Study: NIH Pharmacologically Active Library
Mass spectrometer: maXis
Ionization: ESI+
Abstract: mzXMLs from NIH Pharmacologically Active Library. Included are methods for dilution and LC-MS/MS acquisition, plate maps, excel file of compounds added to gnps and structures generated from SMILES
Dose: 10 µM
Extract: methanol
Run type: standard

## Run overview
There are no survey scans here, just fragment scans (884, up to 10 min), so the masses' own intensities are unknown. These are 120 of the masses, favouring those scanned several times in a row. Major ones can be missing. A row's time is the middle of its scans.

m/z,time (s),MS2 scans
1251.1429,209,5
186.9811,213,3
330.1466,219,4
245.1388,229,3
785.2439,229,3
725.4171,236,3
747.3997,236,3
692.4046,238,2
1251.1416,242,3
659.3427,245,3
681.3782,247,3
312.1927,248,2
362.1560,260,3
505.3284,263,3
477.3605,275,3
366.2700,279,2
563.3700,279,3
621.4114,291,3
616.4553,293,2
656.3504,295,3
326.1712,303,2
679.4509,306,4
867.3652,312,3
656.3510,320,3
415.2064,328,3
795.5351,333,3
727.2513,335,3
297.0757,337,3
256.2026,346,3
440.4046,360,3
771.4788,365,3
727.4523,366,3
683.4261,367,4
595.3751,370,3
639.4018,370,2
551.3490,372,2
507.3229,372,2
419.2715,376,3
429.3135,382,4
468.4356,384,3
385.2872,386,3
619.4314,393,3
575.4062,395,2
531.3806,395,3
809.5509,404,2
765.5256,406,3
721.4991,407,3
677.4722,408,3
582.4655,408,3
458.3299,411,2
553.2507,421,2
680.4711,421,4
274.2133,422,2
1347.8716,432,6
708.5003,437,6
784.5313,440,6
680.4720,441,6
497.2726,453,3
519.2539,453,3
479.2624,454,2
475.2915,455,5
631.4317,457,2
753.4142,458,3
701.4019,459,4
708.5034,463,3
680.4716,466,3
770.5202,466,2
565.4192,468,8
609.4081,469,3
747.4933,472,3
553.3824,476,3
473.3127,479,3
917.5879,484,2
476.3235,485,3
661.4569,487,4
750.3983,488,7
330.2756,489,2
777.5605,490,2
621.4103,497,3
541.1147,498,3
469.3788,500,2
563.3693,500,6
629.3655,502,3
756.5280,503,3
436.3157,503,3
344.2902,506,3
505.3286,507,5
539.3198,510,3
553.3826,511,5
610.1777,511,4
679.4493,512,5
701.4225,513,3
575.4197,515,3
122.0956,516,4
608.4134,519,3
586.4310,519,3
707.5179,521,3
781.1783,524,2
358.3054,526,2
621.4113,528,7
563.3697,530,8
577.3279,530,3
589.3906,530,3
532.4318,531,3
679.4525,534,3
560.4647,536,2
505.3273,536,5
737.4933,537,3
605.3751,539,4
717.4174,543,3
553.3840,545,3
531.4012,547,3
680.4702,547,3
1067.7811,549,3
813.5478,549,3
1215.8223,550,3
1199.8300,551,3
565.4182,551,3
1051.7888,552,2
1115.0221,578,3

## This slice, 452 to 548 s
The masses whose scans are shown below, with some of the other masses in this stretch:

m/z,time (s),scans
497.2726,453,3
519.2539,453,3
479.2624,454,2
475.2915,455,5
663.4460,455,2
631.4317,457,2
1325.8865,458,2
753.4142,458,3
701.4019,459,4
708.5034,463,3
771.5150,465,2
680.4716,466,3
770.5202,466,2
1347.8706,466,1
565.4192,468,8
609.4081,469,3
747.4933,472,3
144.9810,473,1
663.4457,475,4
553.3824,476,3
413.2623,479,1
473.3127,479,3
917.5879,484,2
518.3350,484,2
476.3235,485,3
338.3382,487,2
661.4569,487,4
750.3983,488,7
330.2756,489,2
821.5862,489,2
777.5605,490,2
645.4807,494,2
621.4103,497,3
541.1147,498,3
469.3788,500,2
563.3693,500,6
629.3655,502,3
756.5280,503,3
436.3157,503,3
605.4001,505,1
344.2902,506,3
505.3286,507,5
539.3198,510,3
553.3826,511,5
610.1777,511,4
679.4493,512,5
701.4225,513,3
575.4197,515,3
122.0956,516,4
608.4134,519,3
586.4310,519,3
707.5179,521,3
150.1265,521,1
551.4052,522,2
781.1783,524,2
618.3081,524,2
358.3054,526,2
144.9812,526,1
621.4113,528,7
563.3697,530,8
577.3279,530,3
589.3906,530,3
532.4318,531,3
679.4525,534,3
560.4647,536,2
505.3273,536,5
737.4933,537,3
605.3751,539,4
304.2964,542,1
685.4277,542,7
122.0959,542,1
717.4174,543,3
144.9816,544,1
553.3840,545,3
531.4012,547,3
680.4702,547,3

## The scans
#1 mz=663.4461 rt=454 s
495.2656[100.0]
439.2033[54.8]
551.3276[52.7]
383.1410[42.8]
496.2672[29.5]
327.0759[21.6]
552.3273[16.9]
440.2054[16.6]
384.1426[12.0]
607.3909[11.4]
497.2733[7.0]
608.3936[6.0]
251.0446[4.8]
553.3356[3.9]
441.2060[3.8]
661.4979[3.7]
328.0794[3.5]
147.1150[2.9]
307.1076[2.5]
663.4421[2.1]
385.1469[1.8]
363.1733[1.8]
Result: [M+H]+ of C42H63O4P, probably Tris(2,4-di-tert-butylphenyl)phosphate, CC(C)(C)c1ccc(OP(=O)(Oc2ccc(C(C)(C)C)cc2C(C)(C)C)Oc2ccc(C(C)(C)C)cc2C(C)(C)C)c(C(C)(C)C)c1.
Fragment ions: 607.3909 C38H56O4P+ loss of C4H8; 551.3276 C34H48O4P+; 495.2656 C30H40O4P+; 439.2033 C26H32O4P+; 383.1410 C22H24O4P+; 251.0446 C12H12O4P+
Possible structures for C42H63O4P [M+H]+ (probability): Tris(2,4-di-tert-butylphenyl)phosphate, CC(C)(C)c1ccc(OP(=O)(Oc2ccc(C(C)(C)C)cc2C(C)(C)C)Oc2ccc(C(C)(C)C)cc2C(C)(C)C)c(C(C)(C)C)c1 83%; not listed 17%

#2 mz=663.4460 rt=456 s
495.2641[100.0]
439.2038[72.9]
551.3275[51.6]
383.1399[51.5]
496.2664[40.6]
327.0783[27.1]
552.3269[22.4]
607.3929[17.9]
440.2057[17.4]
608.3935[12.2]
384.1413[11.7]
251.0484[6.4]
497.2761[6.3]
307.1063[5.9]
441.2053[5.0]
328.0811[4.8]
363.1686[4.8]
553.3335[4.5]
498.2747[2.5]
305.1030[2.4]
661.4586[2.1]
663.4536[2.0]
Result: [M+H]+ of C42H63O4P, probably Tris(2,4-di-tert-butylphenyl)phosphate, CC(C)(C)c1ccc(OP(=O)(Oc2ccc(C(C)(C)C)cc2C(C)(C)C)Oc2ccc(C(C)(C)C)cc2C(C)(C)C)c(C(C)(C)C)c1.
Fragment ions: 663.4536 C42H64O4P+ (precursor); 607.3929 C38H56O4P+ loss of C4H8; 551.3275 C34H48O4P+; 497.2761 C30H42O4P+; 495.2641 C30H40O4P+; 439.2038 C26H32O4P+; 383.1399 C22H24O4P+; 363.1686 C20H28O4P+; 307.1063 C16H20O4P+
Possible structures for C42H63O4P [M+H]+ (probability): Tris(2,4-di-tert-butylphenyl)phosphate, CC(C)(C)c1ccc(OP(=O)(Oc2ccc(C(C)(C)C)cc2C(C)(C)C)Oc2ccc(C(C)(C)C)cc2C(C)(C)C)c(C(C)(C)C)c1 83%; not listed 17%

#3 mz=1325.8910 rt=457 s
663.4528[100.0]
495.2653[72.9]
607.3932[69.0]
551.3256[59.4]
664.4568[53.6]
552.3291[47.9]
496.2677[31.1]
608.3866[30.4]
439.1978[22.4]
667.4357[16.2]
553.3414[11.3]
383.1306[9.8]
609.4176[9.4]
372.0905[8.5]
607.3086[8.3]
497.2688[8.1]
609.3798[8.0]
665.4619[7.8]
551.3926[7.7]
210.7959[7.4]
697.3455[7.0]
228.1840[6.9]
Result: Tentative composition C84H127O8P2+. Another ion of the same compound would help confirm this. Some main peaks are unassigned, so the spectrum may be mixed.

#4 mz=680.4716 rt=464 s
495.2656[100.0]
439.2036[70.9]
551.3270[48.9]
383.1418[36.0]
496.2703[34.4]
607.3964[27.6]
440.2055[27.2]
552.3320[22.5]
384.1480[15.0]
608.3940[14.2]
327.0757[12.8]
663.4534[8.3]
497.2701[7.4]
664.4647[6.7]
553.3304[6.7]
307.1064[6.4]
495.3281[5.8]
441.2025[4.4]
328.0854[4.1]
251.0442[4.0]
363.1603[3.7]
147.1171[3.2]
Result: [M+NH4]+ of C42H63O4P, probably Tris(2,4-di-tert-butylphenyl)phosphate, CC(C)(C)c1ccc(OP(=O)(Oc2ccc(C(C)(C)C)cc2C(C)(C)C)Oc2ccc(C(C)(C)C)cc2C(C)(C)C)c(C(C)(C)C)c1.
Fragment ions: 663.4534 C42H64O4P+ loss of NH3; 607.3964 C38H56O4P+ loss of C4H11N; 551.3270 C34H48O4P+; 495.2656 C30H40O4P+; 439.2036 C26H32O4P+; 383.1418 C22H24O4P+; 307.1064 C16H20O4P+
Possible structures for C42H63O4P [M+NH4]+ (probability): Tris(2,4-di-tert-butylphenyl)phosphate, CC(C)(C)c1ccc(OP(=O)(Oc2ccc(C(C)(C)C)cc2C(C)(C)C)Oc2ccc(C(C)(C)C)cc2C(C)(C)C)c(C(C)(C)C)c1 83%; not listed 17%

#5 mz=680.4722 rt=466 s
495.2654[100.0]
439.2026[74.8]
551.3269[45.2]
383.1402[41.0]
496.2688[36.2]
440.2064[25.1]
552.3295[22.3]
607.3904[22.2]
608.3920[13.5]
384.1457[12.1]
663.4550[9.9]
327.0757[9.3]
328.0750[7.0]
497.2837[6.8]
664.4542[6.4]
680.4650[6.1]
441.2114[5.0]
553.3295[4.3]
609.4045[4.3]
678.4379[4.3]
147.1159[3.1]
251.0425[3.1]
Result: [M+NH4]+ of C42H63O4P, probably Tris(2,4-di-tert-butylphenyl)phosphate, CC(C)(C)c1ccc(OP(=O)(Oc2ccc(C(C)(C)C)cc2C(C)(C)C)Oc2ccc(C(C)(C)C)cc2C(C)(C)C)c(C(C)(C)C)c1.
Fragment ions: 664.4542 C41H63NO4P+ loss of CH4; 663.4550 C42H64O4P+ loss of NH3; 609.4045 C38H58O4P+ loss of C4H9N; 607.3904 C38H56O4P+ loss of C4H11N; 551.3269 C34H48O4P+; 497.2837 C30H42O4P+; 495.2654 C30H40O4P+; 439.2026 C26H32O4P+; 383.1402 C22H24O4P+
Possible structures for C42H63O4P [M+NH4]+ (probability): Tris(2,4-di-tert-butylphenyl)phosphate, CC(C)(C)c1ccc(OP(=O)(Oc2ccc(C(C)(C)C)cc2C(C)(C)C)Oc2ccc(C(C)(C)C)cc2C(C)(C)C)c(C(C)(C)C)c1 83%; not listed 17%

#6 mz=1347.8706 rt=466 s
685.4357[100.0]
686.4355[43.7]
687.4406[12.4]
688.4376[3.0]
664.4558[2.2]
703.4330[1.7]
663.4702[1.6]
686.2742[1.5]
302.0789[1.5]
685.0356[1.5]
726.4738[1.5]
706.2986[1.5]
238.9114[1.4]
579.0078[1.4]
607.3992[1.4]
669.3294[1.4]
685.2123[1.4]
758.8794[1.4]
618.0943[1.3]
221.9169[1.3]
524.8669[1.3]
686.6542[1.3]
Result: Comes out with scan 4, and together they fit one molecule, C42H63O4P, as [M+NH4]+ there and [2M+Na]+ here. So this ion is probably C84H126NaO8P2+.

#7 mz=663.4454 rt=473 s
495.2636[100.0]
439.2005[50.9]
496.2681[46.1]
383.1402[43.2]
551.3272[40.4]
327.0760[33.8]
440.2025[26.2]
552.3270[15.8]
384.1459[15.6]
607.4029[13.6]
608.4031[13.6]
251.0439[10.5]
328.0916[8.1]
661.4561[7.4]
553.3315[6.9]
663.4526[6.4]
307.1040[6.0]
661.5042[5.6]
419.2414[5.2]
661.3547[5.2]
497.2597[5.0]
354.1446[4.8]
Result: [M+H]+ of C42H63O4P, probably Tris(2,4-di-tert-butylphenyl)phosphate, CC(C)(C)c1ccc(OP(=O)(Oc2ccc(C(C)(C)C)cc2C(C)(C)C)Oc2ccc(C(C)(C)C)cc2C(C)(C)C)c(C(C)(C)C)c1.
Fragment ions: 663.4526 C42H64O4P+ (precursor); 551.3272 C34H48O4P+; 495.2636 C30H40O4P+; 439.2005 C26H32O4P+; 383.1402 C22H24O4P+; 251.0439 C12H12O4P+
Possible structures for C42H63O4P [M+H]+ (probability): Tris(2,4-di-tert-butylphenyl)phosphate, CC(C)(C)c1ccc(OP(=O)(Oc2ccc(C(C)(C)C)cc2C(C)(C)C)Oc2ccc(C(C)(C)C)cc2C(C)(C)C)c(C(C)(C)C)c1 78%; not listed 22%

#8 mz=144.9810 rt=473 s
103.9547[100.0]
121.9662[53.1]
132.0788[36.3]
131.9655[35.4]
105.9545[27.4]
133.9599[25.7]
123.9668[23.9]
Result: Reads as inorganic or metal-containing ion.

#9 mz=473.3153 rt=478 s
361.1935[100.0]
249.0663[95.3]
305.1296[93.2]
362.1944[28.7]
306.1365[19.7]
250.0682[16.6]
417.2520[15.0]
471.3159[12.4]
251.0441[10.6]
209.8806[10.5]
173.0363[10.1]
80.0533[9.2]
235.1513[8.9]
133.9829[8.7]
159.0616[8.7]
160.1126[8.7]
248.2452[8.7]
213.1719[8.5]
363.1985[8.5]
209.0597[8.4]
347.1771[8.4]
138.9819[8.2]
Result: Tentative composition C29H46O3P+. This scan alone may not settle the call.
Fragment ions: 417.2520 C25H38O3P+ loss of C4H8; 361.1935 C21H30O3P+; 347.1771 C20H28O3P+; 305.1296 C17H22O3P+
Possible structures for C29H45O3P [M+H]+ (probability): CC(C)(C)c1ccc(OP(C)(=O)Oc2ccc(C(C)(C)C)cc2C(C)(C)C)c(C(C)(C)C)c1 16%; bis(2,4-ditert-butylphenyl) methyl phosphite, COP(Oc1ccc(C(C)(C)C)cc1C(C)(C)C)Oc1ccc(C(C)(C)C)cc1C(C)(C)C 9%; Cc1cc(C(C)(C)C)c(OP(O)Oc2ccc(C(C)(C)C)cc2C(C)(C)C)c(C(C)(C)C)c1 7%; not listed 68%

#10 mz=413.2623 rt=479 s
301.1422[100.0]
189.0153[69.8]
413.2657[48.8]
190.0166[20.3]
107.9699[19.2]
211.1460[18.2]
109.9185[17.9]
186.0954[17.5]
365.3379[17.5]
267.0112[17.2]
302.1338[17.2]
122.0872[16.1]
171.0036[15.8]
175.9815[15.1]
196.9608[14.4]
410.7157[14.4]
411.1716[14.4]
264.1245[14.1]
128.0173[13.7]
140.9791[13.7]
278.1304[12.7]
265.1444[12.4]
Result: Tentatively Dioctyl Phthalate, CCCCCCCCOC(=O)c1ccccc1C(=O)OCCCCCCCC or a related isomer (C24H38O4, [M+Na]+). Some main peaks are unassigned, so the spectrum may be mixed.

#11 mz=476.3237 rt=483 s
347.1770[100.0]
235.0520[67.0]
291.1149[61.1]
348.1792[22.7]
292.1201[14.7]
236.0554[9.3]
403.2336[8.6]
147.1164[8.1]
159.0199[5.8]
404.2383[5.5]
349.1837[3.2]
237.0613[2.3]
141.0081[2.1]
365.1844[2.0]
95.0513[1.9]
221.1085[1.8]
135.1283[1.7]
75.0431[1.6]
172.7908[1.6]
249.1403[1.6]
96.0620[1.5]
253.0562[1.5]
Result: Tentatively bis(2,4-ditert-butylphenyl) hydrogen phosphite, CC(C)(C)c1ccc(OP(O)Oc2ccc(C(C)(C)C)cc2C(C)(C)C)c(C(C)(C)C)c1 (C28H43O3P, [M+NH4]+).
Fragment ions: 404.2383 C23H35NO3P+ loss of C5H12; 347.1770 C20H28O3P+; 291.1149 C16H20O3P+; 159.0199 C6H8O3P+; 147.1164 C11H15+
Possible structures for C28H43O3P [M+NH4]+ (probability): bis(2,4-ditert-butylphenyl) hydrogen phosphite, CC(C)(C)c1ccc(OP(O)Oc2ccc(C(C)(C)C)cc2C(C)(C)C)c(C(C)(C)C)c1 56%; not listed 44%

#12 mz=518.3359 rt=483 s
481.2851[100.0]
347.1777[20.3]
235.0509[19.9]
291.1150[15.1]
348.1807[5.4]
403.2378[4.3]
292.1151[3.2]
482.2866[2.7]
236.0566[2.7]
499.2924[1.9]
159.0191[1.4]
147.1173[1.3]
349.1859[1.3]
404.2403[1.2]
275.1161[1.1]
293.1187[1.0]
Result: Tentative composition C30H49NO4P+. This scan alone may not settle the call. Some main peaks are unassigned, so the spectrum may be mixed.

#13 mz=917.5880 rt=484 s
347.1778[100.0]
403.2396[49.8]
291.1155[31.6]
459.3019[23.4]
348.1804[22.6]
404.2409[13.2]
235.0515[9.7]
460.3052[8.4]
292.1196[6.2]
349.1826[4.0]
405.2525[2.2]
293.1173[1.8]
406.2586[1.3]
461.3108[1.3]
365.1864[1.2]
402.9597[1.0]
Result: Comes out with scan 11, and the two masses fit one molecule, C28H43O3P, as [M+NH4]+ there and [2M+H]+ here. So this ion is probably C56H87O6P2+.

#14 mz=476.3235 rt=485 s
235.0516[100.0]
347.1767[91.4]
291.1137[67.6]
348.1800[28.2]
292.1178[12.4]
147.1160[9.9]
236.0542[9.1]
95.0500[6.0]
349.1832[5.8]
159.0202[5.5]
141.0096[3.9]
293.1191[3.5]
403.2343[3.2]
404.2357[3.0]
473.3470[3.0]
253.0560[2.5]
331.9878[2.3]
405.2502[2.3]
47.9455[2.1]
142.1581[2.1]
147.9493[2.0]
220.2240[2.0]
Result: Tentatively bis(2,4-ditert-butylphenyl) hydrogen phosphite, CC(C)(C)c1ccc(OP(O)Oc2ccc(C(C)(C)C)cc2C(C)(C)C)c(C(C)(C)C)c1 (C28H43O3P, [M+NH4]+). Likely class: Benzene and substituted derivatives.
Fragment ions: 347.1767 C20H28O3P+; 291.1137 C16H20O3P+; 159.0202 C6H8O3P+; 147.1160 C11H15+
Possible structures for C28H43O3P [M+NH4]+ (probability): bis(2,4-ditert-butylphenyl) hydrogen phosphite, CC(C)(C)c1ccc(OP(O)Oc2ccc(C(C)(C)C)cc2C(C)(C)C)c(C(C)(C)C)c1 55%; not listed 45%

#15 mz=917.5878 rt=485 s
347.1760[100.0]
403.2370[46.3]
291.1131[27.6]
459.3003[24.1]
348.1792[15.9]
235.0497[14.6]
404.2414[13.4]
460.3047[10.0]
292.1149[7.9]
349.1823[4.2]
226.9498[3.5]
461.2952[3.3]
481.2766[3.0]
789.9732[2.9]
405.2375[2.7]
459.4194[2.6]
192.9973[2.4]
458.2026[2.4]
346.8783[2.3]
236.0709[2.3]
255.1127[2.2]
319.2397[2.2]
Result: Comes out with scan 11, and together they fit one molecule, C28H43O3P, as [M+NH4]+ there and [2M+H]+ here. That would make the ion C56H87O6P2+.

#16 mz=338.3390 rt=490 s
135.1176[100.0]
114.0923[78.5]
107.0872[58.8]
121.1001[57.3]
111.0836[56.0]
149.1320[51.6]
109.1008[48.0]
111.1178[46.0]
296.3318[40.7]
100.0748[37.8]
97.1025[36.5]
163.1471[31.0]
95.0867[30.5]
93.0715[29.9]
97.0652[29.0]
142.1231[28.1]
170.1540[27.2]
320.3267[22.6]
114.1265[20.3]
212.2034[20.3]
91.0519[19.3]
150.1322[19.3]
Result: Tentative composition C22H44NO+. This scan alone may not settle the call.
Fragment ions: 320.3267 C22H42N+ loss of H2O; 296.3318 C20H42N+ loss of C2H2O; 170.1540 C10H20NO+; 163.1471 C12H19+; 149.1320 C11H17+; 142.1231 C8H16NO+; 135.1176 C10H15+; 121.1001 C9H13+; 114.1265 C7H16N+; 114.0923 C6H12NO+; 111.1178 C8H15+; 109.1008 C8H13+; 100.0748 C5H10NO+; 97.1025 C7H13+; 97.0652 C6H9O+; 95.0867 C7H11+; 93.0715 C7H9+

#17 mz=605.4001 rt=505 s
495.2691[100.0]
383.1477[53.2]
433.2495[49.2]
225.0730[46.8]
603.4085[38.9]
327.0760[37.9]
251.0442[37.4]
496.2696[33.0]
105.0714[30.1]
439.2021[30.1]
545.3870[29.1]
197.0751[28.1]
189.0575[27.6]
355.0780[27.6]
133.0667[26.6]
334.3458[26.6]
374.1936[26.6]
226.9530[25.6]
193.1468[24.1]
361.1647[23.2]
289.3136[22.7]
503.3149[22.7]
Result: Tentative composition C33H58NaO8+. Another ion of the same compound would help confirm this. Some main peaks are unassigned, so the spectrum may be mixed.

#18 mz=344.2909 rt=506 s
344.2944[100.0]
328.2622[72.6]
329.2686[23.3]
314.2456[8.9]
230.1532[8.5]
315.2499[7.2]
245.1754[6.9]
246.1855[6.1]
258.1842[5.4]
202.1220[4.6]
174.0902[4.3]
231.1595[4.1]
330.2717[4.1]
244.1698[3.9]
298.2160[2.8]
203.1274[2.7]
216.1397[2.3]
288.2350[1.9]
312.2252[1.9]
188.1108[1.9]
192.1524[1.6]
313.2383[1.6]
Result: Tentative composition C23H38NO+.
Fragment ions: 344.2944 C23H38NO+ (precursor); 328.2622 C22H34NO+ loss of CH4; 314.2456 C21H32NO+ loss of C2H6; 258.1842 C17H24NO+ loss of C6H14; 246.1855 C16H24NO+ loss of C7H14; 244.1698 C16H22NO+; 230.1532 C15H20NO+; 202.1220 C13H16NO+; 174.0902 C11H12NO+

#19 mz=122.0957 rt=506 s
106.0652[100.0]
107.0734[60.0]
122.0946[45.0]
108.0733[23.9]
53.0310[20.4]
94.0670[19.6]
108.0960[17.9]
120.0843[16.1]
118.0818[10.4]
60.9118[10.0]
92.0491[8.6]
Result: Tentatively N,N-Dimethylaniline, CN(C)c1ccccc1 (C8H11N, [M+H]+).
Fragment ions: 122.0946 C8H12N+ (precursor); 106.0652 C7H8N+ loss of CH4; 92.0491 C6H6N+ loss of C2H6
Possible structures for C8H11N [M+H]+ (probability): N,N-Dimethylaniline, CN(C)c1ccccc1 57%; 2,4,6-Trimethylpyridine, Cc1cc(C)nc(C)c1 5%; not listed 38%

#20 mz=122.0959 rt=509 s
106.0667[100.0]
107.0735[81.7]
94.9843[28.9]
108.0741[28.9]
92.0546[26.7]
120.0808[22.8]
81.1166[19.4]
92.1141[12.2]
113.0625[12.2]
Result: Tentatively N,N-Dimethylaniline, CN(C)c1ccccc1 (C8H11N, [M+H]+). This scan alone may not settle the call.
Fragment ions: 106.0667 C7H8N+ loss of CH4
Possible structures for C8H11N [M+H]+ (probability): N,N-Dimethylaniline, CN(C)c1ccccc1 60%; not listed 40%

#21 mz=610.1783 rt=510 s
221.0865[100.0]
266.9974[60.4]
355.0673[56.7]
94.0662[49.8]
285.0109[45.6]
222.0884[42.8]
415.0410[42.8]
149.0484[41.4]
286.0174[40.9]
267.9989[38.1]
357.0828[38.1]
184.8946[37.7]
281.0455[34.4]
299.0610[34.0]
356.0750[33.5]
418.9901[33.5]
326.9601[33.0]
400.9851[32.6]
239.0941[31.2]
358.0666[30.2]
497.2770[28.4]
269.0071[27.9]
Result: Tentative composition C27H32NO15+. This scan alone may not settle the call.
Fragment ions: 357.0828 C15H17O10+; 356.0750 C18H14NO7+; 299.0610 C9H15O11+; 286.0174 C10H8NO9+; 281.0455 C16H9O5+; 266.9974 C7H7O11+; 94.0662 C6H8N+

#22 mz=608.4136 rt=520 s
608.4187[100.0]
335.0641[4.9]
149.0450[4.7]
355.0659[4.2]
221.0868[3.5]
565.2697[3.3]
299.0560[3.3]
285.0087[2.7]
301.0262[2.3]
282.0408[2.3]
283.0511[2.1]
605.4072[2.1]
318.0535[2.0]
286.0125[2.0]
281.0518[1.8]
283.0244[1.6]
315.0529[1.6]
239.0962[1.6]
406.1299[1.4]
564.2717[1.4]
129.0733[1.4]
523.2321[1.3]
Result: Reads as siloxane background ion. This scan alone may not settle the call.

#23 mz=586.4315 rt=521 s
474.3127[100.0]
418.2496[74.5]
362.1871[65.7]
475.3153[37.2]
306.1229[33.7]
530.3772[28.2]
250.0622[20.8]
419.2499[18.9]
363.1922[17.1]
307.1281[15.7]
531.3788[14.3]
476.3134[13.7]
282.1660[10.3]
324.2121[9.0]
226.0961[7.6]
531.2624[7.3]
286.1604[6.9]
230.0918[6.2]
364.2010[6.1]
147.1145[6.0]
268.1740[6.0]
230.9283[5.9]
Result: Ion C36H61NO3P+, likely [M+H]+ of C36H60NO3P; structure open. Likely class: Benzene and substituted derivatives.
Fragment ions: 530.3772 C32H53NO3P+ loss of C4H8; 474.3127 C28H45NO3P+; 418.2496 C24H37NO3P+; 364.2010 C20H31NO3P+; 362.1871 C20H29NO3P+; 306.1229 C16H21NO3P+; 286.1604 C21H20N+; 230.0918 C10H17NO3P+; 147.1145 C11H15+
Possible structures for C36H60NO3P [M+H]+ (probability): CCCCN(CCCC)P(=O)(Oc1ccc(C(C)(C)C)cc1C(C)(C)C)Oc1ccc(C(C)(C)C)cc1C(C)(C)C (in silico) 11%; CC(C)(C)c1cc(C(C)(C)C)c(OP(N)(=O)Oc2c(C(C)(C)C)cc(C(C)(C)C)cc2C(C)(C)C)c(C(C)(C)C)c1 (in silico) 3%; not listed 86%

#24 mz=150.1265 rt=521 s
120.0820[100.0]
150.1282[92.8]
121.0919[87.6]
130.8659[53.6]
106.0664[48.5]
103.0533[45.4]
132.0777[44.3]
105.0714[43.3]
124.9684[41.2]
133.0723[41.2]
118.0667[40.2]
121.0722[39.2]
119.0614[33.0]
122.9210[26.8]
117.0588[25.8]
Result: Tentative composition C10H16N+. Some main peaks are unassigned, so the spectrum may be mixed.

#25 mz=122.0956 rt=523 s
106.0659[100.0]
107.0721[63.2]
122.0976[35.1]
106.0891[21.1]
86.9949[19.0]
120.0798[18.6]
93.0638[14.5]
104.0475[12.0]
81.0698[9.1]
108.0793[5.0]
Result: Tentatively N,N-Dimethylaniline, CN(C)c1ccccc1 (C8H11N, [M+H]+).
Fragment ions: 122.0976 C8H12N+ (precursor); 108.0793 C7H10N+ loss of CH2; 106.0659 C7H8N+ loss of CH4; 81.0698 C6H9+ loss of C2H3N
Possible structures for C8H11N [M+H]+ (probability): N,N-Dimethylaniline, CN(C)c1ccccc1 57%; 2,4,6-Trimethylpyridine, Cc1cc(C)nc(C)c1 5%; not listed 38%

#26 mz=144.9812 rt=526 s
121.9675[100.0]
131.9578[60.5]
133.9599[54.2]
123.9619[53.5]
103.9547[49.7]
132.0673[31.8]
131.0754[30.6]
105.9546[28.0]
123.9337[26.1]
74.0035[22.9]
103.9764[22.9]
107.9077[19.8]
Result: Reads as inorganic or metal-containing ion.

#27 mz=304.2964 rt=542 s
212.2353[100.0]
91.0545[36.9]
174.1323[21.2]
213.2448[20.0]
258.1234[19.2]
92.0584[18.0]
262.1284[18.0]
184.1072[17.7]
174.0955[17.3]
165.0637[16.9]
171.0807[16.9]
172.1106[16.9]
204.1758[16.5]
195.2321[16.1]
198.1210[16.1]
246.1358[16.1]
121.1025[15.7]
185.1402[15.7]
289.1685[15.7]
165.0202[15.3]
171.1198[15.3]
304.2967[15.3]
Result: Tentatively Benzododecinium, CCCCCCCCCCCC[N+](C)(C)Cc1ccccc1 or a related isomer (C21H38N, [M]+). Some main peaks are unassigned, so the spectrum may be mixed.

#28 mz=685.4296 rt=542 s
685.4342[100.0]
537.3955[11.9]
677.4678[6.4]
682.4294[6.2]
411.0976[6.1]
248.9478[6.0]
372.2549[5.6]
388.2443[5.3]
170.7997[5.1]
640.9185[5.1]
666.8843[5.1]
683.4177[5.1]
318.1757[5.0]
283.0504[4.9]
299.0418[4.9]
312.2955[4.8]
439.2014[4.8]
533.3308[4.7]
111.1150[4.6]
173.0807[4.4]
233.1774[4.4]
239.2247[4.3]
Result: Tentative composition C42H63NaO4P+. Another ion of the same compound would help confirm this.

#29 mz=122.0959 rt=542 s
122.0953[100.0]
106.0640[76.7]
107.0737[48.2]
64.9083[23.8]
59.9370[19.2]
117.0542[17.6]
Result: Tentatively N,N-Dimethylaniline, CN(C)c1ccccc1 (C8H11N, [M+H]+).
Fragment ions: 122.0953 C8H12N+ (precursor); 106.0640 C7H8N+ loss of CH4
Possible structures for C8H11N [M+H]+ (probability): N,N-Dimethylaniline, CN(C)c1ccccc1 60%; 2,4,6-Trimethylpyridine, Cc1cc(C)nc(C)c1 6%; not listed 34%

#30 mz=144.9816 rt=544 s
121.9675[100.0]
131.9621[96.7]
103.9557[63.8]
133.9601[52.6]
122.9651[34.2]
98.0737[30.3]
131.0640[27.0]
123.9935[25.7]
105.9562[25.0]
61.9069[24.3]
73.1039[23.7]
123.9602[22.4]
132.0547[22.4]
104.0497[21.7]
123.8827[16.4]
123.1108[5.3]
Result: Reads as inorganic or metal-containing ion.

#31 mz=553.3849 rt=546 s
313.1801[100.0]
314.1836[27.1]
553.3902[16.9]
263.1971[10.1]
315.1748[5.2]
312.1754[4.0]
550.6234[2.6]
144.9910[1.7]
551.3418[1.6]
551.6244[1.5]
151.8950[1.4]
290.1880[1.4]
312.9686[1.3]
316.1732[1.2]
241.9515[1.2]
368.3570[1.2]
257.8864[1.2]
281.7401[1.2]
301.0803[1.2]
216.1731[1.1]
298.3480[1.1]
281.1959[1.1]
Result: Tentative composition C30H58NaO5S+. This scan alone may not settle the call.
Possible structures for C30H58O5S [M+Na]+ (probability): Didodecyl 3,3'-sulphinylbispropionate, CCCCCCCCCCCCOC(=O)CC[S+]([O-])CCC(=O)OCCCCCCCCCCCC 20%; not listed 80%

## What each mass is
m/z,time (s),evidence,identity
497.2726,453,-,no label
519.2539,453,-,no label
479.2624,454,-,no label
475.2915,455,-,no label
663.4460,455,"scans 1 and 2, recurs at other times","likely Tris(2,4-di-tert-butylphenyl)phosphate, C42H63O4P [M+H]+, usually a lab contaminant (perhaps background, or a peak's tail)"
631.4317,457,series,"likely a PEG-type polymer or detergent, in a series with steps of C2H4O"
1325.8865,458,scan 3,tentatively C84H127O8P2+ (the spectrum may be mixed)
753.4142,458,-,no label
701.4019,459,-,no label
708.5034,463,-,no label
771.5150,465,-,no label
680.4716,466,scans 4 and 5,"likely Tris(2,4-di-tert-butylphenyl)phosphate, C42H63O4P [M+NH4]+, usually a lab contaminant"
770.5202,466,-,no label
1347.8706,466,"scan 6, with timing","probably [2M+Na]+ of the molecule that gives 680.4716 (likely Tris(2,4-di-tert-butylphenyl)phosphate), usually a lab contaminant"
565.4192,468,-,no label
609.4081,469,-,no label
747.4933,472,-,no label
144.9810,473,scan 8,probably an inorganic or metal-containing ion
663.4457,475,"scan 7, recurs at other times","likely Tris(2,4-di-tert-butylphenyl)phosphate, C42H63O4P [M+H]+, usually a lab contaminant (perhaps background, or a peak's tail)"
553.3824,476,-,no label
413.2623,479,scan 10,"tentatively Dioctyl Phthalate or an isomer, C24H38O4 [M+Na]+ (the spectrum may be mixed), usually a lab contaminant"
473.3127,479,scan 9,tentatively C29H46O3P+
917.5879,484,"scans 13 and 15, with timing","probably [2M+H]+ of the molecule that gives 476.3235 (C28H43O3P), usually a lab contaminant"
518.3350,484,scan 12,tentatively C30H49NO4P+ (the spectrum may be mixed)
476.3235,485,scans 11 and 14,"tentatively bis(2,4-ditert-butylphenyl) hydrogen phosphite, C28H43O3P [M+NH4]+, usually a lab contaminant"
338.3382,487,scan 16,tentatively C22H44NO+
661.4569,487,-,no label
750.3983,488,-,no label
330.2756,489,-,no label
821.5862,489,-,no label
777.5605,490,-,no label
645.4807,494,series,"likely a PEG-type polymer or detergent, in a series with steps of C2H4O"
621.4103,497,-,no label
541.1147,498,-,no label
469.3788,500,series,"likely a PEG-type polymer or detergent, in a series with steps of C2H4O"
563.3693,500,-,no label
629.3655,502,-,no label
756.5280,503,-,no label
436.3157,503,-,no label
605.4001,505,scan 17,tentatively C33H58NaO8+ (the spectrum may be mixed)
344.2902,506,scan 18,tentatively C23H38NO+
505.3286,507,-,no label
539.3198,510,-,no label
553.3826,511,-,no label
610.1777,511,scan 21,tentatively C27H32NO15+
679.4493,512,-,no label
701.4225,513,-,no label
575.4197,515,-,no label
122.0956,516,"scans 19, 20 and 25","tentatively N,N-Dimethylaniline, C8H11N [M+H]+, usually a lab contaminant"
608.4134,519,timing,probably [M+Na]+ of the molecule that gives 586.4310 (C36H60NO3P)
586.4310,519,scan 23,probably C36H60NO3P [M+H]+
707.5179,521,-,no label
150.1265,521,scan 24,tentatively C10H16N+ (the spectrum may be mixed)
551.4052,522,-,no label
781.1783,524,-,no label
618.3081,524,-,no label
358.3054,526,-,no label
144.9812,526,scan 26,probably an inorganic or metal-containing ion
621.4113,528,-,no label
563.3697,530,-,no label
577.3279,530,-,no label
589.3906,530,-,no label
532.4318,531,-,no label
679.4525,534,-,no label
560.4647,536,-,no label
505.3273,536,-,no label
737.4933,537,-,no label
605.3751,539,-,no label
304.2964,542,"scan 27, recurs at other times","tentatively Benzododecinium or an isomer, C21H38N [M]+ (the spectrum may be mixed), usually a lab contaminant (perhaps background, or a peak's tail)"
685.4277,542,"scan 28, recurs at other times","tentatively C42H63NaO4P+ (perhaps background, or a peak's tail)"
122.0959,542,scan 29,"tentatively N,N-Dimethylaniline, C8H11N [M+H]+, usually a lab contaminant"
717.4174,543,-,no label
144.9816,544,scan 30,probably an inorganic or metal-containing ion
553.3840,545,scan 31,tentatively C30H58NaO5S+
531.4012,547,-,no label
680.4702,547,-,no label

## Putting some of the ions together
- At 466 s, 2 masses probably come from one molecule, likely Tris(2,4-di-tert-butylphenyl)phosphate (C42H63O4P), usually a lab contaminant: 680.4716 [M+NH4]+ and 1347.8706 [2M+Na]+.
- At 485 s, 2 masses probably come from one molecule, tentatively bis(2,4-ditert-butylphenyl) hydrogen phosphite (C28H43O3P), usually a lab contaminant: 476.3235 [M+NH4]+ and 917.5879 [2M+H]+.
- At 519 s, 2 masses probably come from one molecule, C36H60NO3P: 586.4310 [M+H]+ and 608.4134 [M+Na]+.